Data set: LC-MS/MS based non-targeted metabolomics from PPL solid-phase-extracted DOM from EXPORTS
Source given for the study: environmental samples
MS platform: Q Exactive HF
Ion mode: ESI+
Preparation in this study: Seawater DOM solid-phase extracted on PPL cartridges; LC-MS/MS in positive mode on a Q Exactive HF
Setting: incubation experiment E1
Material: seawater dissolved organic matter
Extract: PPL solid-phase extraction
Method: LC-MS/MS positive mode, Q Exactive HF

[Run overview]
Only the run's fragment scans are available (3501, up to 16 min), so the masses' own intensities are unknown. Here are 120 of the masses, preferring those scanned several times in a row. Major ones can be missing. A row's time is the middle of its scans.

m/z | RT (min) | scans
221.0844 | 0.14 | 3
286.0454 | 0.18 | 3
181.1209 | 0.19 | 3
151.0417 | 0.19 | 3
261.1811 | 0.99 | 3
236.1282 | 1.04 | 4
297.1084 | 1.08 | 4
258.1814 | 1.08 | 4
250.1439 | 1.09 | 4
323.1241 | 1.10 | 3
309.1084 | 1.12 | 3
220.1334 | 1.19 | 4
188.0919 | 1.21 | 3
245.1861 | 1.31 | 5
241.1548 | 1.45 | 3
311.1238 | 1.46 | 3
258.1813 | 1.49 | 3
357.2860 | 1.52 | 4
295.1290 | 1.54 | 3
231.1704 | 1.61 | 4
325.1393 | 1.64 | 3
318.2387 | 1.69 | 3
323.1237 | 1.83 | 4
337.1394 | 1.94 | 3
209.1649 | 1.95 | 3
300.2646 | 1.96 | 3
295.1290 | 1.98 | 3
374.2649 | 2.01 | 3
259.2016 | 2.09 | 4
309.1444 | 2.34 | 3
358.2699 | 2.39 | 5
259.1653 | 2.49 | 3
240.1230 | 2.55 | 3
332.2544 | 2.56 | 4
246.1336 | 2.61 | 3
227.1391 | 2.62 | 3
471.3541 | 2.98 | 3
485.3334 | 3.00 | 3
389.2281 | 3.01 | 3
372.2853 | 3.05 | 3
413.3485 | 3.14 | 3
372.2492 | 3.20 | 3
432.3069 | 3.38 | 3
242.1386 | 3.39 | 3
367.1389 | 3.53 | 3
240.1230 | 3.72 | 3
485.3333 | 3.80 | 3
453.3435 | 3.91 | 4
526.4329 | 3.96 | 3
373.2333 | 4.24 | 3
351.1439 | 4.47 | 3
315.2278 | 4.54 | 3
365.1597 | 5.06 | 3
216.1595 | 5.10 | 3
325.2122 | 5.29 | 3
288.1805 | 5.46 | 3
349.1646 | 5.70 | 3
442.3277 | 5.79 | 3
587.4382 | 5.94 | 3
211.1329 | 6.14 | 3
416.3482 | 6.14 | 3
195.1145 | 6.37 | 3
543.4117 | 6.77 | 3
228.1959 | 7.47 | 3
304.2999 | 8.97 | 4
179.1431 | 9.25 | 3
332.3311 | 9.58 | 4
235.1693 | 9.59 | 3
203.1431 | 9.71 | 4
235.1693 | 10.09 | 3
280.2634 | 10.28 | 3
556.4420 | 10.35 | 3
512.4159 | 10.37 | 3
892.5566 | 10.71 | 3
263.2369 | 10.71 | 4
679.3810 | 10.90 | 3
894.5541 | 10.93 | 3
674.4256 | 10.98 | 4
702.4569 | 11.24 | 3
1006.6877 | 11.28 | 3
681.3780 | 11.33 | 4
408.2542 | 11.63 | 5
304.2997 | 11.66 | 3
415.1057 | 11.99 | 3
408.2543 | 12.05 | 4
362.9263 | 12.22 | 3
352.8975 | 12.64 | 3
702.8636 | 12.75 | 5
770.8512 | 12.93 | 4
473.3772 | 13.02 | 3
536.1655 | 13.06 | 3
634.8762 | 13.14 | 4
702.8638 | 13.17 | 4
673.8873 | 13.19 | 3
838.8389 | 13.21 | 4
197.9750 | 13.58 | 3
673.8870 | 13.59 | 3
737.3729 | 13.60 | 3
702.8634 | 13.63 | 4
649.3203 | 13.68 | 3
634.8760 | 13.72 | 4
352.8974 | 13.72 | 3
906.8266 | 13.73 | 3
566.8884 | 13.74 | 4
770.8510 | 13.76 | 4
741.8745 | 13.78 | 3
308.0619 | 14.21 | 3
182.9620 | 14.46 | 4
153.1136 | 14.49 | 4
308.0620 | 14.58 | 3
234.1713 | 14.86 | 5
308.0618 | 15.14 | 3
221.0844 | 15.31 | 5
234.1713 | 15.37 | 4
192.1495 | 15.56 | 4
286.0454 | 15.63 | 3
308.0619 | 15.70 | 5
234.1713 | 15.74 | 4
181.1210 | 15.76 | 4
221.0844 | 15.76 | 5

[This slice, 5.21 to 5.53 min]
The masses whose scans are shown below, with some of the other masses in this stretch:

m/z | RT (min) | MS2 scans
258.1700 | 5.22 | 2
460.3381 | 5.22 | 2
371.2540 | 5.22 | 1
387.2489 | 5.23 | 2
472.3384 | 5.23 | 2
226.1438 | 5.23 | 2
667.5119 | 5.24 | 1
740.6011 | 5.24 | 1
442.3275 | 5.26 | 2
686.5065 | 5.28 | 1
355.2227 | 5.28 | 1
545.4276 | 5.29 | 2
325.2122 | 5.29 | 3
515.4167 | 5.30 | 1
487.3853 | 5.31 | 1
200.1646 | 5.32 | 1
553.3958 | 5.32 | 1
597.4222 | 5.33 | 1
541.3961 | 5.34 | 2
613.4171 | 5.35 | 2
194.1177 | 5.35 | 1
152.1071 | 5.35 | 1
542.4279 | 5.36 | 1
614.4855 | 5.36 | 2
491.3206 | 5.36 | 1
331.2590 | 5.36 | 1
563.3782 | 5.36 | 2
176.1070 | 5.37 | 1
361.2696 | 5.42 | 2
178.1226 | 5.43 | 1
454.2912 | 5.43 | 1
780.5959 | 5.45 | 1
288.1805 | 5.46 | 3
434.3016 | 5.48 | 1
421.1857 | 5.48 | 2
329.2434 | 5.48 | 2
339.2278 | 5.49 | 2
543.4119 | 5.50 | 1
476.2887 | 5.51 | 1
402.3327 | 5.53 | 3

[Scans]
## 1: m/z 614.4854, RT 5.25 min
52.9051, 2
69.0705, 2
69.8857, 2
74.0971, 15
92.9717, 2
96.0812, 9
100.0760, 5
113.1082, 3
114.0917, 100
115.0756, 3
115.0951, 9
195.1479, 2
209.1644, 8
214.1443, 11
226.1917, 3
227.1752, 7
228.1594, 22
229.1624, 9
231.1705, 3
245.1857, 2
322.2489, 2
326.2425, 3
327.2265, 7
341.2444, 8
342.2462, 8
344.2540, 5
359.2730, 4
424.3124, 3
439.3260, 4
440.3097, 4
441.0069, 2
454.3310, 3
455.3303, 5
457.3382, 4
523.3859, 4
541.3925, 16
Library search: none. No formula scored well. Fragments with one fitting formula: 114.0917 C6H12NO+, 100.0760 C5H10NO+, 96.0812 C6H10N+.

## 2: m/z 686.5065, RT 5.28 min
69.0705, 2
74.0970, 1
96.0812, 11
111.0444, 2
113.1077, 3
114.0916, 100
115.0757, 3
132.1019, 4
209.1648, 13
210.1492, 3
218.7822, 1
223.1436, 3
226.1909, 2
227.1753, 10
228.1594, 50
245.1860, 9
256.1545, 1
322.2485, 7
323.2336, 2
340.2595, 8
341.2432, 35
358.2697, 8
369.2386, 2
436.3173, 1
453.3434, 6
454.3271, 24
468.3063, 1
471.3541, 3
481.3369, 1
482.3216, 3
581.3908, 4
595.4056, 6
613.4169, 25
Best ion formula, uncertain: C35H68N5O8+. This scan alone may not settle the call. Estimated probability 0.75.
Peak assignments: 96.0812: C6H10N+; 114.0916: C6H12NO+; 132.1019: C6H14NO2+; 209.1648: C12H21N2O+; 227.1753: C12H23N2O2+; 228.1594: C12H22NO3+; 245.1860: C12H25N2O3+; 340.2595: C18H34N3O3+; 341.2432: C16H31N5O3+•; 613.4169: C31H57N4O8+ loss of C4H11N

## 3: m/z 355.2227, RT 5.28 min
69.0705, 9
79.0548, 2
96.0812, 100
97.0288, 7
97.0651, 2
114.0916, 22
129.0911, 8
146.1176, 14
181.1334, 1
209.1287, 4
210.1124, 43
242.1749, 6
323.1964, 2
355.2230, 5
Composition C18H31N2O5+; not identified further. Estimated probability 0.96.
Peak assignments: 69.0705: C5H9+; 96.0812: C6H10N+; 97.0288: C5H5O2+; 114.0916: C6H12NO+; 129.0911: C7H13O2+; 146.1176: C7H16NO2+; 209.1287: C11H17N2O2+; 210.1124: C11H16NO3+; 242.1749: C13H24NO3+; 355.2230: C18H31N2O5+ (precursor)

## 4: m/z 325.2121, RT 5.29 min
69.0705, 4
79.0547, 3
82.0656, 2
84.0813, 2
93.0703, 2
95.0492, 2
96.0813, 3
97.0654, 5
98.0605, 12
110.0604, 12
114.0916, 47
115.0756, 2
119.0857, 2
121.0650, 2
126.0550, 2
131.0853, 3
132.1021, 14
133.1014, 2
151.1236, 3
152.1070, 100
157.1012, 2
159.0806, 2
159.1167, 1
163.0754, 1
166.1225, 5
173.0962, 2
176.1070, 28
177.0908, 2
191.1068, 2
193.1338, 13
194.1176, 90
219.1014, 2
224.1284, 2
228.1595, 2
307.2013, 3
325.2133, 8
C17H29N2O4+; most likely C17H28N2O4 as [M+H]+. No structure assigned. Estimated probability 0.83.
Peak assignments: 97.0654: C6H9O+; 98.0605: C5H8NO+; 110.0604: C6H8NO+; 114.0916: C6H12NO+; 132.1021: C6H14NO2+; 152.1070: C9H14NO+; 166.1225: C10H16NO+; 176.1070: C11H14NO+; 193.1338: C11H17N2O+; 194.1176: C11H16NO2+; 325.2133: C17H29N2O4+ (precursor)
Chance of each structure for C17H28N2O4 [M+H]+: C#CCCC(=O)NCCCCCC(=O)NCCCCCC(=O)O (in silico) 0.10; not listed 0.90

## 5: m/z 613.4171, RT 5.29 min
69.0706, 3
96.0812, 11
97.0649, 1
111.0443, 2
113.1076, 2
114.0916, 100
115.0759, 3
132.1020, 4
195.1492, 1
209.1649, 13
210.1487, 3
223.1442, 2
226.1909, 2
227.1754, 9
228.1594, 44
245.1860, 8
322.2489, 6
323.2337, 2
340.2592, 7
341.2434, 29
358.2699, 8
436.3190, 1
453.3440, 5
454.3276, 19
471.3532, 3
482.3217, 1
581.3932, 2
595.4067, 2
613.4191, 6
C31H57N4O8+; most likely C31H56N4O8 as [M+H]+. No structure assigned. Estimated probability 0.92.
Peak assignments: 96.0812: C6H10N+; 114.0916: C6H12NO+; 209.1649: C12H21N2O+; 227.1754: C12H23N2O2+; 228.1594: C12H22NO3+; 245.1860: C12H25N2O3+; 322.2489: C18H32N3O2+; 341.2434: C18H33N2O4+; 358.2699: C18H36N3O4+; 454.3276: C24H44N3O5+; 613.4191: C31H57N4O8+ (precursor)

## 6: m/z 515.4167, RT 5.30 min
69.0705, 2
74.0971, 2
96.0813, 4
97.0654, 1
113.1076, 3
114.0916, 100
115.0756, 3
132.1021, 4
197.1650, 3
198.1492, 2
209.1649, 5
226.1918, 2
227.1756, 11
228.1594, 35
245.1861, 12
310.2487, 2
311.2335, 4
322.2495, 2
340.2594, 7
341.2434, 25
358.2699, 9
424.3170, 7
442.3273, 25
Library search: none. Ranked ion formulas (unconfirmed): C27H55N4O5+ 0.14. Fragments with one fitting formula: 114.0916 C6H12NO+.

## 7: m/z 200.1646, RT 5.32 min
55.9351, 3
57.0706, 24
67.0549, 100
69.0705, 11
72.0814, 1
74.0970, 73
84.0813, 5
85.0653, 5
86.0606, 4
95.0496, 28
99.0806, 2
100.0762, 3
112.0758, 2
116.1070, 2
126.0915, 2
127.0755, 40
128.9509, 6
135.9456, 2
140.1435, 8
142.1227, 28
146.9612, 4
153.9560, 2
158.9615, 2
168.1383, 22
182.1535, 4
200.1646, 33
Composition C11H22NO2+; not identified further. Estimated probability 1.00.
Peak assignments: 57.0706: C4H9+; 67.0549: C5H7+; 69.0705: C5H9+; 74.0970: C4H12N+; 84.0813: C5H10N+; 85.0653: C5H9O+; 95.0496: C6H7O+; 127.0755: C7H11O2+ loss of C4H11N; 140.1435: C9H18N+ loss of C2H4O2; 142.1227: C8H16NO+ loss of C3H6O; 168.1383: C10H18NO+ loss of CH4O; 200.1646: C11H22NO2+ (precursor)

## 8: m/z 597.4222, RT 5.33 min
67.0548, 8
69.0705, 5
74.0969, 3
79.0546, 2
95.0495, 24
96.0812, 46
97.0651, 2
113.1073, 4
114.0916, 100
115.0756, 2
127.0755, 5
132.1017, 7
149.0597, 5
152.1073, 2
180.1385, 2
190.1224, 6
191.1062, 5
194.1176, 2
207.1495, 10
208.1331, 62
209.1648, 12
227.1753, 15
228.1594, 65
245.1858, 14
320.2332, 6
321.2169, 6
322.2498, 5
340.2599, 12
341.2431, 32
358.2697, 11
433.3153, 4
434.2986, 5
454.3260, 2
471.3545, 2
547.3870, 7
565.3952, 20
Best ion formula, uncertain: C31H57N4O7+. Estimated probability 0.52.
Peak assignments: 67.0548: C5H7+; 69.0705: C5H9+; 95.0495: C6H7O+; 96.0812: C6H10N+; 113.1073: C6H13N2+; 114.0916: C6H12NO+; 127.0755: C7H11O2+; 132.1017: C6H14NO2+; 149.0597: C9H9O2+; 190.1224: C12H16NO+; 191.1062: C12H15O2+; 207.1495: C12H19N2O+; 208.1331: C12H18NO2+; 209.1648: C12H21N2O+; 227.1753: C12H23N2O2+; 228.1594: C12H22NO3+; 245.1858: C12H25N2O3+; 320.2332: C18H30N3O2+; 322.2498: C18H32N3O2+; 340.2599: C18H34N3O3+; 547.3870: C30H51N4O5+

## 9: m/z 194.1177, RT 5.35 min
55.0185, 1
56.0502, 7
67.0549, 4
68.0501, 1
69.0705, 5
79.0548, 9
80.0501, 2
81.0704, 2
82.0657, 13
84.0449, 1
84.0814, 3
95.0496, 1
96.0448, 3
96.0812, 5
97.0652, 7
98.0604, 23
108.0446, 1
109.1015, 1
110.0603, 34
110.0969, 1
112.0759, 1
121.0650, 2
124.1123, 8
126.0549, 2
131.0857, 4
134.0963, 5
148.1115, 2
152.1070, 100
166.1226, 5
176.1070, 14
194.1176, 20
Composition C11H16NO2+; not identified further. Estimated probability 1.00.
Peak assignments: 56.0502: C3H6N+; 69.0705: C5H9+; 79.0548: C6H7+; 82.0657: C5H8N+; 96.0812: C6H10N+ loss of C5H6O2; 97.0652: C6H9O+ loss of C5H7NO; 98.0604: C5H8NO+ loss of C6H8O; 110.0603: C6H8NO+ loss of C5H8O; 124.1123: C8H14N+ loss of C3H2O2; 134.0963: C9H12N+ loss of C2H4O2; 152.1070: C9H14NO+ loss of C2H2O; 166.1226: C10H16NO+ loss of CO; 176.1070: C11H14NO+ loss of H2O; 194.1176: C11H16NO2+ (precursor)

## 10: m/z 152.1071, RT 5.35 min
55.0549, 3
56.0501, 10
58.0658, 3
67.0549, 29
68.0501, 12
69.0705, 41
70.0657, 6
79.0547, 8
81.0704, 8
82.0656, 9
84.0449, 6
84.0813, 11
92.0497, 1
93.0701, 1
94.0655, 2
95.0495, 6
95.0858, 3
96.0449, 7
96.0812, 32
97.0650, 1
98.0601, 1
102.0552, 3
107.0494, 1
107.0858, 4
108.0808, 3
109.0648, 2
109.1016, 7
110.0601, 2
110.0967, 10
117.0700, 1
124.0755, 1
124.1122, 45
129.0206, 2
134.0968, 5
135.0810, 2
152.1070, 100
Composition C9H14NO+; not identified further. Estimated probability 1.00.
Peak assignments: 55.0549: C4H7+ loss of C5H7NO; 56.0501: C3H6N+ loss of C6H8O; 58.0658: C3H8N+ loss of C6H6O; 67.0549: C5H7+ loss of C4H7NO; 68.0501: C4H6N+ loss of C5H8O; 69.0705: C5H9+ loss of C4H5NO; 70.0657: C4H8N+ loss of C5H6O; 79.0547: C6H7+ loss of C3H7NO; 81.0704: C6H9+ loss of C3H5NO; 82.0656: C5H8N+ loss of C4H6O; 84.0449: C4H6NO+ loss of C5H8; 84.0813: C5H10N+ loss of C4H4O; 94.0655: C6H8N+ loss of C3H6O; 95.0495: C6H7O+ loss of C3H7N; 95.0858: C7H11+ loss of C2H3NO; 96.0449: C5H6NO+ loss of C4H8; 96.0812: C6H10N+ loss of C3H4O; 107.0858: C8H11+ loss of CH3NO; 108.0808: C7H10N+ loss of C2H4O; 109.1016: C8H13+ loss of HNCO; 110.0601: C6H8NO+ loss of C3H6; 110.0967: C7H12N+ loss of C2H2O; 124.1122: C8H14N+ loss of CO; 134.0968: C9H12N+ loss of H2O; 152.1070: C9H14NO+ (precursor)

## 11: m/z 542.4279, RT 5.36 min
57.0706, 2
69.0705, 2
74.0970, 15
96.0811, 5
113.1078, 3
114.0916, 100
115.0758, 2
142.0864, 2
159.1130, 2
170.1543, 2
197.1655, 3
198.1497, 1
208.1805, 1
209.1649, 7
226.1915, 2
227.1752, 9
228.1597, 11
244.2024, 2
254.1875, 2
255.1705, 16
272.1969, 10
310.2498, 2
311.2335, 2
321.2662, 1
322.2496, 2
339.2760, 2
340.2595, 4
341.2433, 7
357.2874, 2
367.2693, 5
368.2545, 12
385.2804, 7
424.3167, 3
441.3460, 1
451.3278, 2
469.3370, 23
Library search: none. No formula scored well. Fragments with one fitting formula: 114.0916 C6H12NO+, 96.0811 C6H10N+, 74.0970 C4H12N+.

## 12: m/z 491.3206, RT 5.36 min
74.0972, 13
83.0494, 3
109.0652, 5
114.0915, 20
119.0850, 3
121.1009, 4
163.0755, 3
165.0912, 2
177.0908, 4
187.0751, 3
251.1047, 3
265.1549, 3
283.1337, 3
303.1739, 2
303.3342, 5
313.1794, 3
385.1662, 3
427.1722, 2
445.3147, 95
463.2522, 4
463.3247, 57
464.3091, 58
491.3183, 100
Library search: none. No formula scored well. Fragments with one fitting formula: 114.0915 C6H12NO+, 109.0652 C7H9O+.

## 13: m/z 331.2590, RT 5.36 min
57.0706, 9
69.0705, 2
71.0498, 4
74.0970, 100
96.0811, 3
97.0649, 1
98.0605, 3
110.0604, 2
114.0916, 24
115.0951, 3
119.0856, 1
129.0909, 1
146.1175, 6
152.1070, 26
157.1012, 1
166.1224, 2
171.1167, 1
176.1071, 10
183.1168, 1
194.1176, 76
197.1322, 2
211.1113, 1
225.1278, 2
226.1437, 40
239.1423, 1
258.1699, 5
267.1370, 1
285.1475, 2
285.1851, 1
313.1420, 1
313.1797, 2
Best ion formula, uncertain: C17H35N2O4+. Estimated probability 0.56.
Peak assignments: 57.0706: C4H9+; 74.0970: C4H12N+; 114.0916: C6H12NO+; 146.1175: C7H16NO2+; 152.1070: C9H14NO+; 176.1071: C11H14NO+; 258.1699: C13H24NO4+ loss of C4H11N

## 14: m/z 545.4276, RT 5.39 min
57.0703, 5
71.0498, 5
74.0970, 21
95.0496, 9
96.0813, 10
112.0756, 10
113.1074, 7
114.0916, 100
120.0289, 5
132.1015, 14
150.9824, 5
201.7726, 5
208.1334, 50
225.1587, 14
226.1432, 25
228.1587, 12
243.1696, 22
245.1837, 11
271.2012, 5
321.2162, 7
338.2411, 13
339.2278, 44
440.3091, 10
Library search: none. No formula scored well. Fragments with one fitting formula: 114.0916 C6H12NO+, 113.1074 C6H13N2+, 112.0756 C6H10NO+, 96.0813 C6H10N+, 95.0496 C6H7O+, 74.0970 C4H12N+, 57.0703 C4H9+.

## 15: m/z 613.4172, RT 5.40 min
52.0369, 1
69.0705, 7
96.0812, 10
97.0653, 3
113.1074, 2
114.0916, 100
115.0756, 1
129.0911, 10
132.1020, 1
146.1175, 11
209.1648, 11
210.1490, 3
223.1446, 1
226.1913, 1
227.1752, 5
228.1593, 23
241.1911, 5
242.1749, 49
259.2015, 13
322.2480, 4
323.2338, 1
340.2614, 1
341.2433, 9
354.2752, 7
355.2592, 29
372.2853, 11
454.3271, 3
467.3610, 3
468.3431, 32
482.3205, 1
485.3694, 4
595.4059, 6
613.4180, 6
C31H57N4O8+; most likely C31H56N4O8 as [M+H]+. No structure assigned. Estimated probability 0.97. Likely class: Fatty Acyls.
Peak assignments: 69.0705: C5H9+; 96.0812: C6H10N+; 114.0916: C6H12NO+; 129.0911: C7H13O2+; 146.1175: C7H16NO2+; 209.1648: C12H21N2O+; 227.1752: C12H23N2O2+; 228.1593: C12H22NO3+; 241.1911: C13H25N2O2+; 242.1749: C13H24NO3+; 259.2015: C13H27N2O3+; 354.2752: C19H36N3O3+; 355.2592: C19H35N2O4+; 468.3431: C25H46N3O5+; 613.4180: C31H57N4O8+ (precursor)

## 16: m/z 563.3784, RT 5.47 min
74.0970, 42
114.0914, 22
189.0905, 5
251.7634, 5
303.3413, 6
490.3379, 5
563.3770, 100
C28H52N4NaO6+; most likely C28H52N4O6 as [M+Na]+. No structure assigned. Another ion of the same compound would help confirm this. Estimated probability 0.88.
Peak assignments: 74.0970: C4H12N+; 114.0914: C6H12NO+; 490.3379: C26H47N2NaO5+•; 563.3770: C28H52N4NaO6+ (precursor)

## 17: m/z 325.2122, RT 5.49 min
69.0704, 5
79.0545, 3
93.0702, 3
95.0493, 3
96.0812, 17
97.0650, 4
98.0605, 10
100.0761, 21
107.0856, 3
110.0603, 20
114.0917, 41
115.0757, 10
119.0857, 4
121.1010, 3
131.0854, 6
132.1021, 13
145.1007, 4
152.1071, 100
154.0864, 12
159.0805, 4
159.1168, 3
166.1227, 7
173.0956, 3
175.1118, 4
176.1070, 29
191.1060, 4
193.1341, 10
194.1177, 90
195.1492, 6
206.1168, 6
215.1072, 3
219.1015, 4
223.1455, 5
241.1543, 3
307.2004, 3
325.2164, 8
Composition C17H29N2O4+; not identified further. Estimated probability 0.99.
Peak assignments: 69.0704: C5H9+; 96.0812: C6H10N+; 98.0605: C5H8NO+; 100.0761: C5H10NO+; 110.0603: C6H8NO+; 114.0917: C6H12NO+; 115.0757: C6H11O2+; 119.0857: C9H11+; 131.0854: C10H11+; 132.1021: C6H14NO2+; 152.1071: C9H14NO+; 154.0864: C8H12NO2+; 166.1227: C10H16NO+; 176.1070: C11H14NO+; 193.1341: C11H17N2O+; 194.1177: C11H16NO2+; 195.1492: C11H19N2O+; 223.1455: C12H19N2O2+; 325.2164: C17H29N2O4+ (precursor)

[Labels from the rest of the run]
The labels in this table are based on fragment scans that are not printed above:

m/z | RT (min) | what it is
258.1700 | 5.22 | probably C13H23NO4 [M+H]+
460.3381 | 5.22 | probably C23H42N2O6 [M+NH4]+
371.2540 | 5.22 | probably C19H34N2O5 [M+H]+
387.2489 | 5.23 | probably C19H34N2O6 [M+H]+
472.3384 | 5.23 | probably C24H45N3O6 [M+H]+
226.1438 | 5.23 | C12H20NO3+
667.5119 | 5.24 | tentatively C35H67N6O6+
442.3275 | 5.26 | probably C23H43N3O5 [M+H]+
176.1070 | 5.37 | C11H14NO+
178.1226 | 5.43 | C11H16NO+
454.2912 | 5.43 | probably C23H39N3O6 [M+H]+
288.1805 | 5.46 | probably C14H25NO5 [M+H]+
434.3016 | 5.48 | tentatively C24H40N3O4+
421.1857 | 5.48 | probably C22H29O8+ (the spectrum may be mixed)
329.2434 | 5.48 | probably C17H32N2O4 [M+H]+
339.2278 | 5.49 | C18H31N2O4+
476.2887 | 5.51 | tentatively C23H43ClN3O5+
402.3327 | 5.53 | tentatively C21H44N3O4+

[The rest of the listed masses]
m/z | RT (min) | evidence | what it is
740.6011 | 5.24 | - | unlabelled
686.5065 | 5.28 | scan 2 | tentatively C35H68N5O8+
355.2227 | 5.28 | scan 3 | C18H31N2O5+
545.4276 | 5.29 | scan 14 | unlabelled
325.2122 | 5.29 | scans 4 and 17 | probably C17H28N2O4 [M+H]+
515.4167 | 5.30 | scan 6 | unlabelled
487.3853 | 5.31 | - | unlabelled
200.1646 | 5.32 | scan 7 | C11H22NO2+
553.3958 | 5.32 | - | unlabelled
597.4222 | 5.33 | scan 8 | tentatively C31H57N4O7+
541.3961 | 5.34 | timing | probably [M+H]+ of the molecule that gives 563.3782 (C28H52N4O6)
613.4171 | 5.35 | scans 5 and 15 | probably C31H56N4O8 [M+H]+
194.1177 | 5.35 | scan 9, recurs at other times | C11H16NO2+ (perhaps background, or a peak's tail)
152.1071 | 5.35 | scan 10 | C9H14NO+
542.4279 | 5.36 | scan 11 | unlabelled
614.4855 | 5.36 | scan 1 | unlabelled
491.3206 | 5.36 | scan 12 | unlabelled
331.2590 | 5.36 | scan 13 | tentatively C17H35N2O4+
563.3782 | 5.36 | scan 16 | probably C28H52N4O6 [M+Na]+
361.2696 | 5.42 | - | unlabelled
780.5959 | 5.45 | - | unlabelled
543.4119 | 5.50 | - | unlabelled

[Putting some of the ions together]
- At 5.36 min, 2 masses probably come from one molecule, C28H52N4O6: 563.3782 [M+Na]+ and 541.3961 [M+H]+.